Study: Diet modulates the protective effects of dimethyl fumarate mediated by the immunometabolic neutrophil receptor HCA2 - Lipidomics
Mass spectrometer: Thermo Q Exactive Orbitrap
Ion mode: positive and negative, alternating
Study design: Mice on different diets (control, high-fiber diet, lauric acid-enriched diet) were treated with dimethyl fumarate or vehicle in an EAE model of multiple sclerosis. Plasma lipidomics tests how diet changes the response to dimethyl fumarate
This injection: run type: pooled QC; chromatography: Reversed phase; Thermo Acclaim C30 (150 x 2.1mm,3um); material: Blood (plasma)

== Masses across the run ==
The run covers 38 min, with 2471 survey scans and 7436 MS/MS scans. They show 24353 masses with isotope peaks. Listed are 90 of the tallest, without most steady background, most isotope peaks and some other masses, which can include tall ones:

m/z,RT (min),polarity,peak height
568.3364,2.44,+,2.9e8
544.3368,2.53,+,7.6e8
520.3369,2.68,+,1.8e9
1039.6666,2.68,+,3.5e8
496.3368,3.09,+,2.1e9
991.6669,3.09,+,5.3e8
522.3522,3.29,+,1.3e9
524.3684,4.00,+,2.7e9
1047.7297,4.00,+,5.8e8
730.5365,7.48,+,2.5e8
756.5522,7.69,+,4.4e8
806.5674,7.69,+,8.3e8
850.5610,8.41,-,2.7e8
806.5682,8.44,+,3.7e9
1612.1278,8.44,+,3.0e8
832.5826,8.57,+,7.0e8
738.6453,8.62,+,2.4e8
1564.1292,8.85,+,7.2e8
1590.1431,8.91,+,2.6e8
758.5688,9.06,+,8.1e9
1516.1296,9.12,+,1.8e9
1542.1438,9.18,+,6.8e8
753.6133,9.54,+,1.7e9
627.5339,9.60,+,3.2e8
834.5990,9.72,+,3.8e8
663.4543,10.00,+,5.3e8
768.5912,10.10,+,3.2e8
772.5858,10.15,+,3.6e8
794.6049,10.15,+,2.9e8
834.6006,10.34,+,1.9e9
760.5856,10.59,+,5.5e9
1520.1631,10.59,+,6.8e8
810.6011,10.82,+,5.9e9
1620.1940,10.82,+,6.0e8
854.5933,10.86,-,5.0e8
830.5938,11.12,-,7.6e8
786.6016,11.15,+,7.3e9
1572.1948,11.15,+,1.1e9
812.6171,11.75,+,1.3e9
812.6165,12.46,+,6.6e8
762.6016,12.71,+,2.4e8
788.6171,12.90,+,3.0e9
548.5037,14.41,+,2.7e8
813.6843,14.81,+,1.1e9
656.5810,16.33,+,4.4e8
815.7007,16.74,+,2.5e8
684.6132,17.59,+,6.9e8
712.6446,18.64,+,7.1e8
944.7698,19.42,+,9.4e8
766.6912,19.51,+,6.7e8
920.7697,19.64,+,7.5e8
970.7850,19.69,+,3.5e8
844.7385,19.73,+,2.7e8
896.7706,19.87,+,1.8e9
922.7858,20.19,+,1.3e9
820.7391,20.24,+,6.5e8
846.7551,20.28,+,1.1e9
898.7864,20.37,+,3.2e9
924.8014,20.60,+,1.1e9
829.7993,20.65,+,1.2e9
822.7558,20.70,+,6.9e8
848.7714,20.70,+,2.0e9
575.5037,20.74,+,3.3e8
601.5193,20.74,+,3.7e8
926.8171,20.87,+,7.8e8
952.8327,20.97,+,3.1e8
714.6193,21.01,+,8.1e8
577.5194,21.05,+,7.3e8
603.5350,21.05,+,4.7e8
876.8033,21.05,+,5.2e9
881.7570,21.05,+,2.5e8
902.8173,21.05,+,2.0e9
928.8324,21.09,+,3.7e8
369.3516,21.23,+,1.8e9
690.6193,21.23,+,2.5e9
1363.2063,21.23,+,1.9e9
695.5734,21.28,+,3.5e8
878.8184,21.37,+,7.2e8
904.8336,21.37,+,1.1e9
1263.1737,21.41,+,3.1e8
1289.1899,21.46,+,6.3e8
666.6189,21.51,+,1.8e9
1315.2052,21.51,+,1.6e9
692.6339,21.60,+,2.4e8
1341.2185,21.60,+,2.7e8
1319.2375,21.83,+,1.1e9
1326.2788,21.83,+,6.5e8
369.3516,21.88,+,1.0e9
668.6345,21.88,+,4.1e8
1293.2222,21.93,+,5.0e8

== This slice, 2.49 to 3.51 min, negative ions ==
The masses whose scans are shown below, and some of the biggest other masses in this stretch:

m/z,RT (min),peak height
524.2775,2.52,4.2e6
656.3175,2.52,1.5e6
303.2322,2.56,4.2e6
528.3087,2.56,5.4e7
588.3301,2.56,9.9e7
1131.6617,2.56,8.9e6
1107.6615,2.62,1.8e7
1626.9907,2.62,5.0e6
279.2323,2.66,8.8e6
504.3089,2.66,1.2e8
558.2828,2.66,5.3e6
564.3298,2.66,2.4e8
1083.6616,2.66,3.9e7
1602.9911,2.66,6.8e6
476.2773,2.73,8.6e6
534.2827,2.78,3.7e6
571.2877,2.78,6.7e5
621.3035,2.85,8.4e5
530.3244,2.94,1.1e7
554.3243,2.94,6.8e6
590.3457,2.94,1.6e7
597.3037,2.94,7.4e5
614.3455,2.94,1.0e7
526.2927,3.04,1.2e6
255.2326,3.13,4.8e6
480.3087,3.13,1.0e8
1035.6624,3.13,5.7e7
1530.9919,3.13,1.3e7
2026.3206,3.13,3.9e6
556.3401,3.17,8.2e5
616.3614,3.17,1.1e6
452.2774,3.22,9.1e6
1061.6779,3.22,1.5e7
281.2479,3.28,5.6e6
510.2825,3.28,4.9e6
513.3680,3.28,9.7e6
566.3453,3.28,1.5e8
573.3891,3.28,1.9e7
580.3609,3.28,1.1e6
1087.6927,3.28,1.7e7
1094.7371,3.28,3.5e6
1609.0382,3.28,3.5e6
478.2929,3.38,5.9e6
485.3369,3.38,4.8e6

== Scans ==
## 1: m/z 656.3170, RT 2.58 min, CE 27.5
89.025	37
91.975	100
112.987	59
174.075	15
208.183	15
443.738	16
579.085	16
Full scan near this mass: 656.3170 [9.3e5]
Ion formula C30H52NNaO11P-; adduct and structure open. Another ion of the same compound would help confirm this.
Peak assignments:
- m/z 89.025 C3H5O3-
- m/z 112.987 C2H2NaO4-
- m/z 174.075 C5H13NNaO4-

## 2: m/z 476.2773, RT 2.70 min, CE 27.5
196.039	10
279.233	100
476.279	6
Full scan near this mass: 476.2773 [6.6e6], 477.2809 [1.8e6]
[M-H]- of LPE 18:2, C23H44NO7P (rule-based lipid annotation).
Peak assignments:
- m/z 196.039 C5H11NO5P-
- m/z 279.233 C18H31O2-
- m/z 476.279 precursor

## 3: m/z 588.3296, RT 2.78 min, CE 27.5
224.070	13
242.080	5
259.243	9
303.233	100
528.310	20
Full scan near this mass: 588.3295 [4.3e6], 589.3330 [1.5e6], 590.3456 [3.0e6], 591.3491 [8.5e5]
lysophosphatidylcholine; LPC 20:4; C28H50NO7P; [M+HCOO]-.
Peak assignments:
- m/z 224.070 C7H15NO5P-
- m/z 242.080 C7H17NO6P-
- m/z 259.243 C19H31-
- m/z 303.233 C20H31O2-
- m/z 528.310 C27H47NO7P- loss of C2H4O2

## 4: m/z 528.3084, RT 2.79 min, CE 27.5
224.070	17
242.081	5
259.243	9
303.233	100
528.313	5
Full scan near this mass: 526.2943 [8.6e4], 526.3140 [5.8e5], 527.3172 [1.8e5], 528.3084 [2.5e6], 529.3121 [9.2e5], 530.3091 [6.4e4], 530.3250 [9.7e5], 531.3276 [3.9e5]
Comes out with scan 3, whose fragments include this mass, so it may be a piece broken off in the ion source. From this scan alone: Likely formula C27H48NO7P ([M-H]-, ion C27H47NO7P-).
Peak assignments:
- m/z 224.070 C7H15NO5P-
- m/z 242.081 C7H17NO6P-
- m/z 259.243 C19H31-
- m/z 303.233 C20H31O2-
- m/z 528.313 precursor

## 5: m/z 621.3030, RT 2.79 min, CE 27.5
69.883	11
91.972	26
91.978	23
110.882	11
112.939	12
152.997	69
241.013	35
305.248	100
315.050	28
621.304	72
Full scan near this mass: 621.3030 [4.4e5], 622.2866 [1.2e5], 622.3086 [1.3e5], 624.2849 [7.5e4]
LPI 20:3, C29H51O12P, [M-H]-; lysophosphatidylinositol by its class-specific fragments. Double-bond position and branching are not determined.
Peak assignments:
- m/z 152.997 C3H6O5P-
- m/z 241.013 C6H10O8P-
- m/z 305.248 C20H33O2-
- m/z 315.050 C9H16O10P-
- m/z 621.304 precursor

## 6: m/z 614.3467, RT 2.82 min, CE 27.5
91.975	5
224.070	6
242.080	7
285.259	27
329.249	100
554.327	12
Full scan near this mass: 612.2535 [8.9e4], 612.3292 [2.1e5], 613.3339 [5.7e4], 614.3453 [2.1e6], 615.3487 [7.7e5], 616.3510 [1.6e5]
LPC 22:5, C30H52NO7P, [M+HCOO]-; lysophosphatidylcholine by its class-specific fragments.
Peak assignments:
- m/z 224.070 C7H15NO5P-
- m/z 242.080 C7H17NO6P-
- m/z 285.259 C21H33-
- m/z 329.249 C22H33O2-
- m/z 554.327 C29H49NO7P- loss of C2H4O2

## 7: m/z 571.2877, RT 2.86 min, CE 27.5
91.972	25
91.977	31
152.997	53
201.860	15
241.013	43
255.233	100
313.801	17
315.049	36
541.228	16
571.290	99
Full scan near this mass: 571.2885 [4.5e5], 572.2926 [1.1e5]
Level 3: LPI 16:0 | C25H49O12P | [M-H]-.
Peak assignments:
- m/z 152.997 C3H6O5P-
- m/z 241.013 C6H10O8P-
- m/z 255.233 C16H31O2-
- m/z 315.049 C9H16O10P-
- m/z 571.290 precursor

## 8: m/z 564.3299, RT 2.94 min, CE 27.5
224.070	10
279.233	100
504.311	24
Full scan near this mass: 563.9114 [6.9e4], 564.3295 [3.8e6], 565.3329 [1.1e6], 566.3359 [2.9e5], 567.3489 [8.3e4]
Level 3: LPC 18:2 | C26H50NO7P | [M+HCOO]-. Double-bond position and branching are not determined.
Peak assignments:
- m/z 224.070 C7H15NO5P-
- m/z 279.233 C18H31O2-
- m/z 504.311 C25H47NO7P- loss of C2H4O2

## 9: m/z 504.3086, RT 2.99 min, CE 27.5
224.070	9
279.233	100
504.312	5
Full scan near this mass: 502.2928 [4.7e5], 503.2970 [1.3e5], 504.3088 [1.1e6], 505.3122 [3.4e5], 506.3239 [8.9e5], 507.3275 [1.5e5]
Comes out with scan 8, whose fragments include this mass, so it may be a piece formed before the scan. Going by this scan only: Likely formula C25H48NO7P ([M-H]-, ion C25H47NO7P-).
Structure candidates for C25H48NO7P [M-H]-, most likely first:
- CCCCCC=CCC=CCCCCCCCC(=O)OCC(O)COP(=O)(O)OCCN(C)C (in silico) 13%
- CCCCCC=CCC=CCCCCCCCC(=O)OC(CO)COP(=O)(O)OCCN(C)C 13%
- not listed 74%
Peak assignments:
- m/z 224.070 C7H15NO5P-
- m/z 279.233 C18H31O2-
- m/z 504.312 precursor

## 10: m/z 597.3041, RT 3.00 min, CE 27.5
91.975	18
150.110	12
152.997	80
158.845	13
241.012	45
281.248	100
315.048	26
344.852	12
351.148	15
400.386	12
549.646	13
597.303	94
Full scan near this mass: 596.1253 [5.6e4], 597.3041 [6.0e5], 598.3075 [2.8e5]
Level 3: LPI 18:1 | C27H51O12P | [M-H]-.
Peak assignments:
- m/z 152.997 C3H6O5P-
- m/z 241.012 C6H10O8P-
- m/z 281.248 C18H33O2-
- m/z 597.303 precursor

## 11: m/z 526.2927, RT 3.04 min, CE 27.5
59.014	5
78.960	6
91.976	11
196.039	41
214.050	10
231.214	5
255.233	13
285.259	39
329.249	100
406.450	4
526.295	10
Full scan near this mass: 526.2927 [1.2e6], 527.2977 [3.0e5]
[M-H]- of LPE 22:5, C27H46NO7P (rule-based lipid annotation).
Peak assignments:
- m/z 59.014 C2H3O2-
- m/z 78.960 O3P-
- m/z 196.039 C5H11NO5P-
- m/z 214.050 C5H13NO6P-
- m/z 231.214 C17H27-
- m/z 255.233 C16H31O2-
- m/z 285.259 C21H33-
- m/z 329.249 C22H33O2-
- m/z 526.295 precursor

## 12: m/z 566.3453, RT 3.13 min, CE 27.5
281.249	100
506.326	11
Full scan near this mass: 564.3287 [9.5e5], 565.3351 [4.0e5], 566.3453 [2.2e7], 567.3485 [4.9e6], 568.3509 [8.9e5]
Likely formula C26H52NO7P ([M+HCOO]-, ion C27H53NO9P-).
Peak assignments:
- m/z 281.249 C18H33O2-
- m/z 506.326 C25H49NO7P- loss of C2H4O2

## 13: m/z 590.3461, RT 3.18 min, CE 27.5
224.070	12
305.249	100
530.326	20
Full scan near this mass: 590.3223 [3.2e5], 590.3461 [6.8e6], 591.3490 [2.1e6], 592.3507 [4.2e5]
Fragments are those of a lysophosphatidylcholine. Mass fits LPC 20:3, C28H52NO7P, as [M+HCOO]-.
Peak assignments:
- m/z 224.070 C7H15NO5P-
- m/z 305.249 C20H33O2-
- m/z 530.326 C27H49NO7P- loss of C2H4O2

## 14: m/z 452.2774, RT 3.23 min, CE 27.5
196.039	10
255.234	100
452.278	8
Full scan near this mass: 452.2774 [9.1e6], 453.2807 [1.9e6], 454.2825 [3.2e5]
LPE 16:0, C21H44NO7P, [M-H]-; lysophosphatidylethanolamine by its class-specific fragments.
Peak assignments:
- m/z 196.039 C5H11NO5P-
- m/z 255.234 C16H31O2-
- m/z 452.278 precursor

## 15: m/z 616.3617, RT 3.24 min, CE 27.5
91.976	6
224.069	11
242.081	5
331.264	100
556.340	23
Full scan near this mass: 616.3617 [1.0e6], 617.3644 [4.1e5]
Level 3: LPC 22:4 | C30H54NO7P | [M+HCOO]-.
Peak assignments:
- m/z 224.069 C7H15NO5P-
- m/z 242.081 C7H17NO6P-
- m/z 331.264 C22H35O2-
- m/z 556.340 C29H51NO7P- loss of C2H4O2

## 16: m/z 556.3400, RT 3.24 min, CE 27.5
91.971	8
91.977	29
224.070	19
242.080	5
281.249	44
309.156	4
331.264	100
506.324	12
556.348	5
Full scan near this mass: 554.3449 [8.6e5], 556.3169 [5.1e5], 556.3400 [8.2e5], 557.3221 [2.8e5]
Likely formula C29H52NO7P ([M-H]-, ion C29H51NO7P-).
Structure candidates for C29H52NO7P [M-H]-, most likely first:
- CCCCCC=CCC=CCC=CCC=CCCCCCC(=O)OCC(O)COP(=O)(O)OCCN(C)C (in silico) 14%
- not listed 86%
Peak assignments:
- m/z 224.070 C7H15NO5P-
- m/z 242.080 C7H17NO6P-
- m/z 281.249 C18H33O2-
- m/z 331.264 C22H35O2-
- m/z 556.348 precursor

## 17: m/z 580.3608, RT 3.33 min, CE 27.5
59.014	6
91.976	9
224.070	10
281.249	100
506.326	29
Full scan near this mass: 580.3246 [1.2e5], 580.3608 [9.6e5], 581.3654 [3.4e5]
Tentatively the lipid LPC 18:1 (C26H52NO7P, [M+CH3COO]-).
Peak assignments:
- m/z 59.014 C2H3O2-
- m/z 224.070 C7H15NO5P-
- m/z 281.249 C18H33O2-
- m/z 506.326 C25H49NO7P- loss of C3H6O2

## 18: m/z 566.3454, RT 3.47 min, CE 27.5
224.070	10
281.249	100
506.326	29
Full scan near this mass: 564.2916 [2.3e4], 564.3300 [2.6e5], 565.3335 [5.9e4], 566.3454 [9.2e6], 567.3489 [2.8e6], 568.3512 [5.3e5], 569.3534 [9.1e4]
Elutes with scan 17, and together they fit one molecule, C26H52NO7P, as [M+CH3COO]- there and [M+HCOO]- here. LPC 18:1, C26H52NO7P, [M+HCOO]-; lysophosphatidylcholine by its class-specific fragments. The chain is known only by its carbons and double bonds.
Peak assignments:
- m/z 224.070 C7H15NO5P-
- m/z 281.249 C18H33O2-
- m/z 506.326 C25H49NO7P- loss of C2H4O2

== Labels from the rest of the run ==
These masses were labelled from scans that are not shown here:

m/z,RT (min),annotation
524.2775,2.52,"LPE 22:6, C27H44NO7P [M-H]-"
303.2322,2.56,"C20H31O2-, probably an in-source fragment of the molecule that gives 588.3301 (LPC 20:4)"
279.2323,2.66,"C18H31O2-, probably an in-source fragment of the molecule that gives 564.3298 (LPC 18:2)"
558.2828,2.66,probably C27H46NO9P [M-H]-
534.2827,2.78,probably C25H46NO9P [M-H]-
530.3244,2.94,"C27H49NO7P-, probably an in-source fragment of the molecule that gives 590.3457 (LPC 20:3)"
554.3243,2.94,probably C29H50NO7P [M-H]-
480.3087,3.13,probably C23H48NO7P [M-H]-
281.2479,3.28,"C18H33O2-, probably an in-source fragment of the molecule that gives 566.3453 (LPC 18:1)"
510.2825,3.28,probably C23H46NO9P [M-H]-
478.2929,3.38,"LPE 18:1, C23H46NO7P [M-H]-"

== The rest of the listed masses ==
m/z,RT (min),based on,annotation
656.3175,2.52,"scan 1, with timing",probably [M+HCOO+HCOONa]- of the molecule that gives 588.3301 (LPC 20:4)
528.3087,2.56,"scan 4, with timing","C27H47NO7P-, probably an in-source fragment of the molecule that gives 588.3301 (LPC 20:4)"
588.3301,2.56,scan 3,"LPC 20:4, C28H50NO7P [M+HCOO]-"
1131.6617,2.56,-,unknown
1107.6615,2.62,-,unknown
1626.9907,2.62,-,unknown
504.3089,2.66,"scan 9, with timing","C25H47NO7P-, probably an in-source fragment of the molecule that gives 564.3298 (LPC 18:2)"
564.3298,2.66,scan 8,"LPC 18:2, C26H50NO7P [M+HCOO]-"
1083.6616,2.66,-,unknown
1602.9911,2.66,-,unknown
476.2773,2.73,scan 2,"LPE 18:2, C23H44NO7P [M-H]-"
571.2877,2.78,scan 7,"LPI 16:0, C25H49O12P [M-H]-"
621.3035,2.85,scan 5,"LPI 20:3, C29H51O12P [M-H]-"
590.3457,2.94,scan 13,"LPC 20:3, C28H52NO7P [M+HCOO]-"
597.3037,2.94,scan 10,"LPI 18:1, C27H51O12P [M-H]-"
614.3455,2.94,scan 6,"LPC 22:5, C30H52NO7P [M+HCOO]-"
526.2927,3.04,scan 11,"LPE 22:5, C27H46NO7P [M-H]-"
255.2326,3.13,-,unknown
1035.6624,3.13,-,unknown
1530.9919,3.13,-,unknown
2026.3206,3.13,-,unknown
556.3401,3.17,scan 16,probably C29H52NO7P [M-H]-
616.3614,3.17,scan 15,"LPC 22:4, C30H54NO7P [M+HCOO]-"
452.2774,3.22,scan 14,"LPE 16:0, C21H44NO7P [M-H]-"
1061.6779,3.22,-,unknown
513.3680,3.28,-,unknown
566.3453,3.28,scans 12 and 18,"LPC 18:1, C26H52NO7P [M+HCOO]-"
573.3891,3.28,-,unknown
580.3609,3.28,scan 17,"tentatively LPC 18:1, C26H52NO7P [M+CH3COO]-"
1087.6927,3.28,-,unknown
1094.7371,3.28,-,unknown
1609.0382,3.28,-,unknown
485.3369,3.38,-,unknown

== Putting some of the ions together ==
- At 2.56 min, 4 masses probably come from one molecule, LPC 20:4 (C28H50NO7P): 588.3301 [M+HCOO]-, 656.3175 [M+HCOO+HCOONa]-, 303.2322 fragment and 528.3087 fragment.
- At 2.66 min, 3 masses probably come from one molecule, LPC 18:2 (C26H50NO7P): 564.3298 [M+HCOO]-, 279.2323 fragment and 504.3089 fragment.
- At 2.94 min, 2 masses probably come from one molecule, LPC 20:3 (C28H52NO7P): 590.3457 [M+HCOO]- and 530.3244 fragment.
- At 3.28 min, 2 masses probably come from one molecule, LPC 18:1 (C26H52NO7P): 566.3453 [M+HCOO]- and 281.2479 fragment.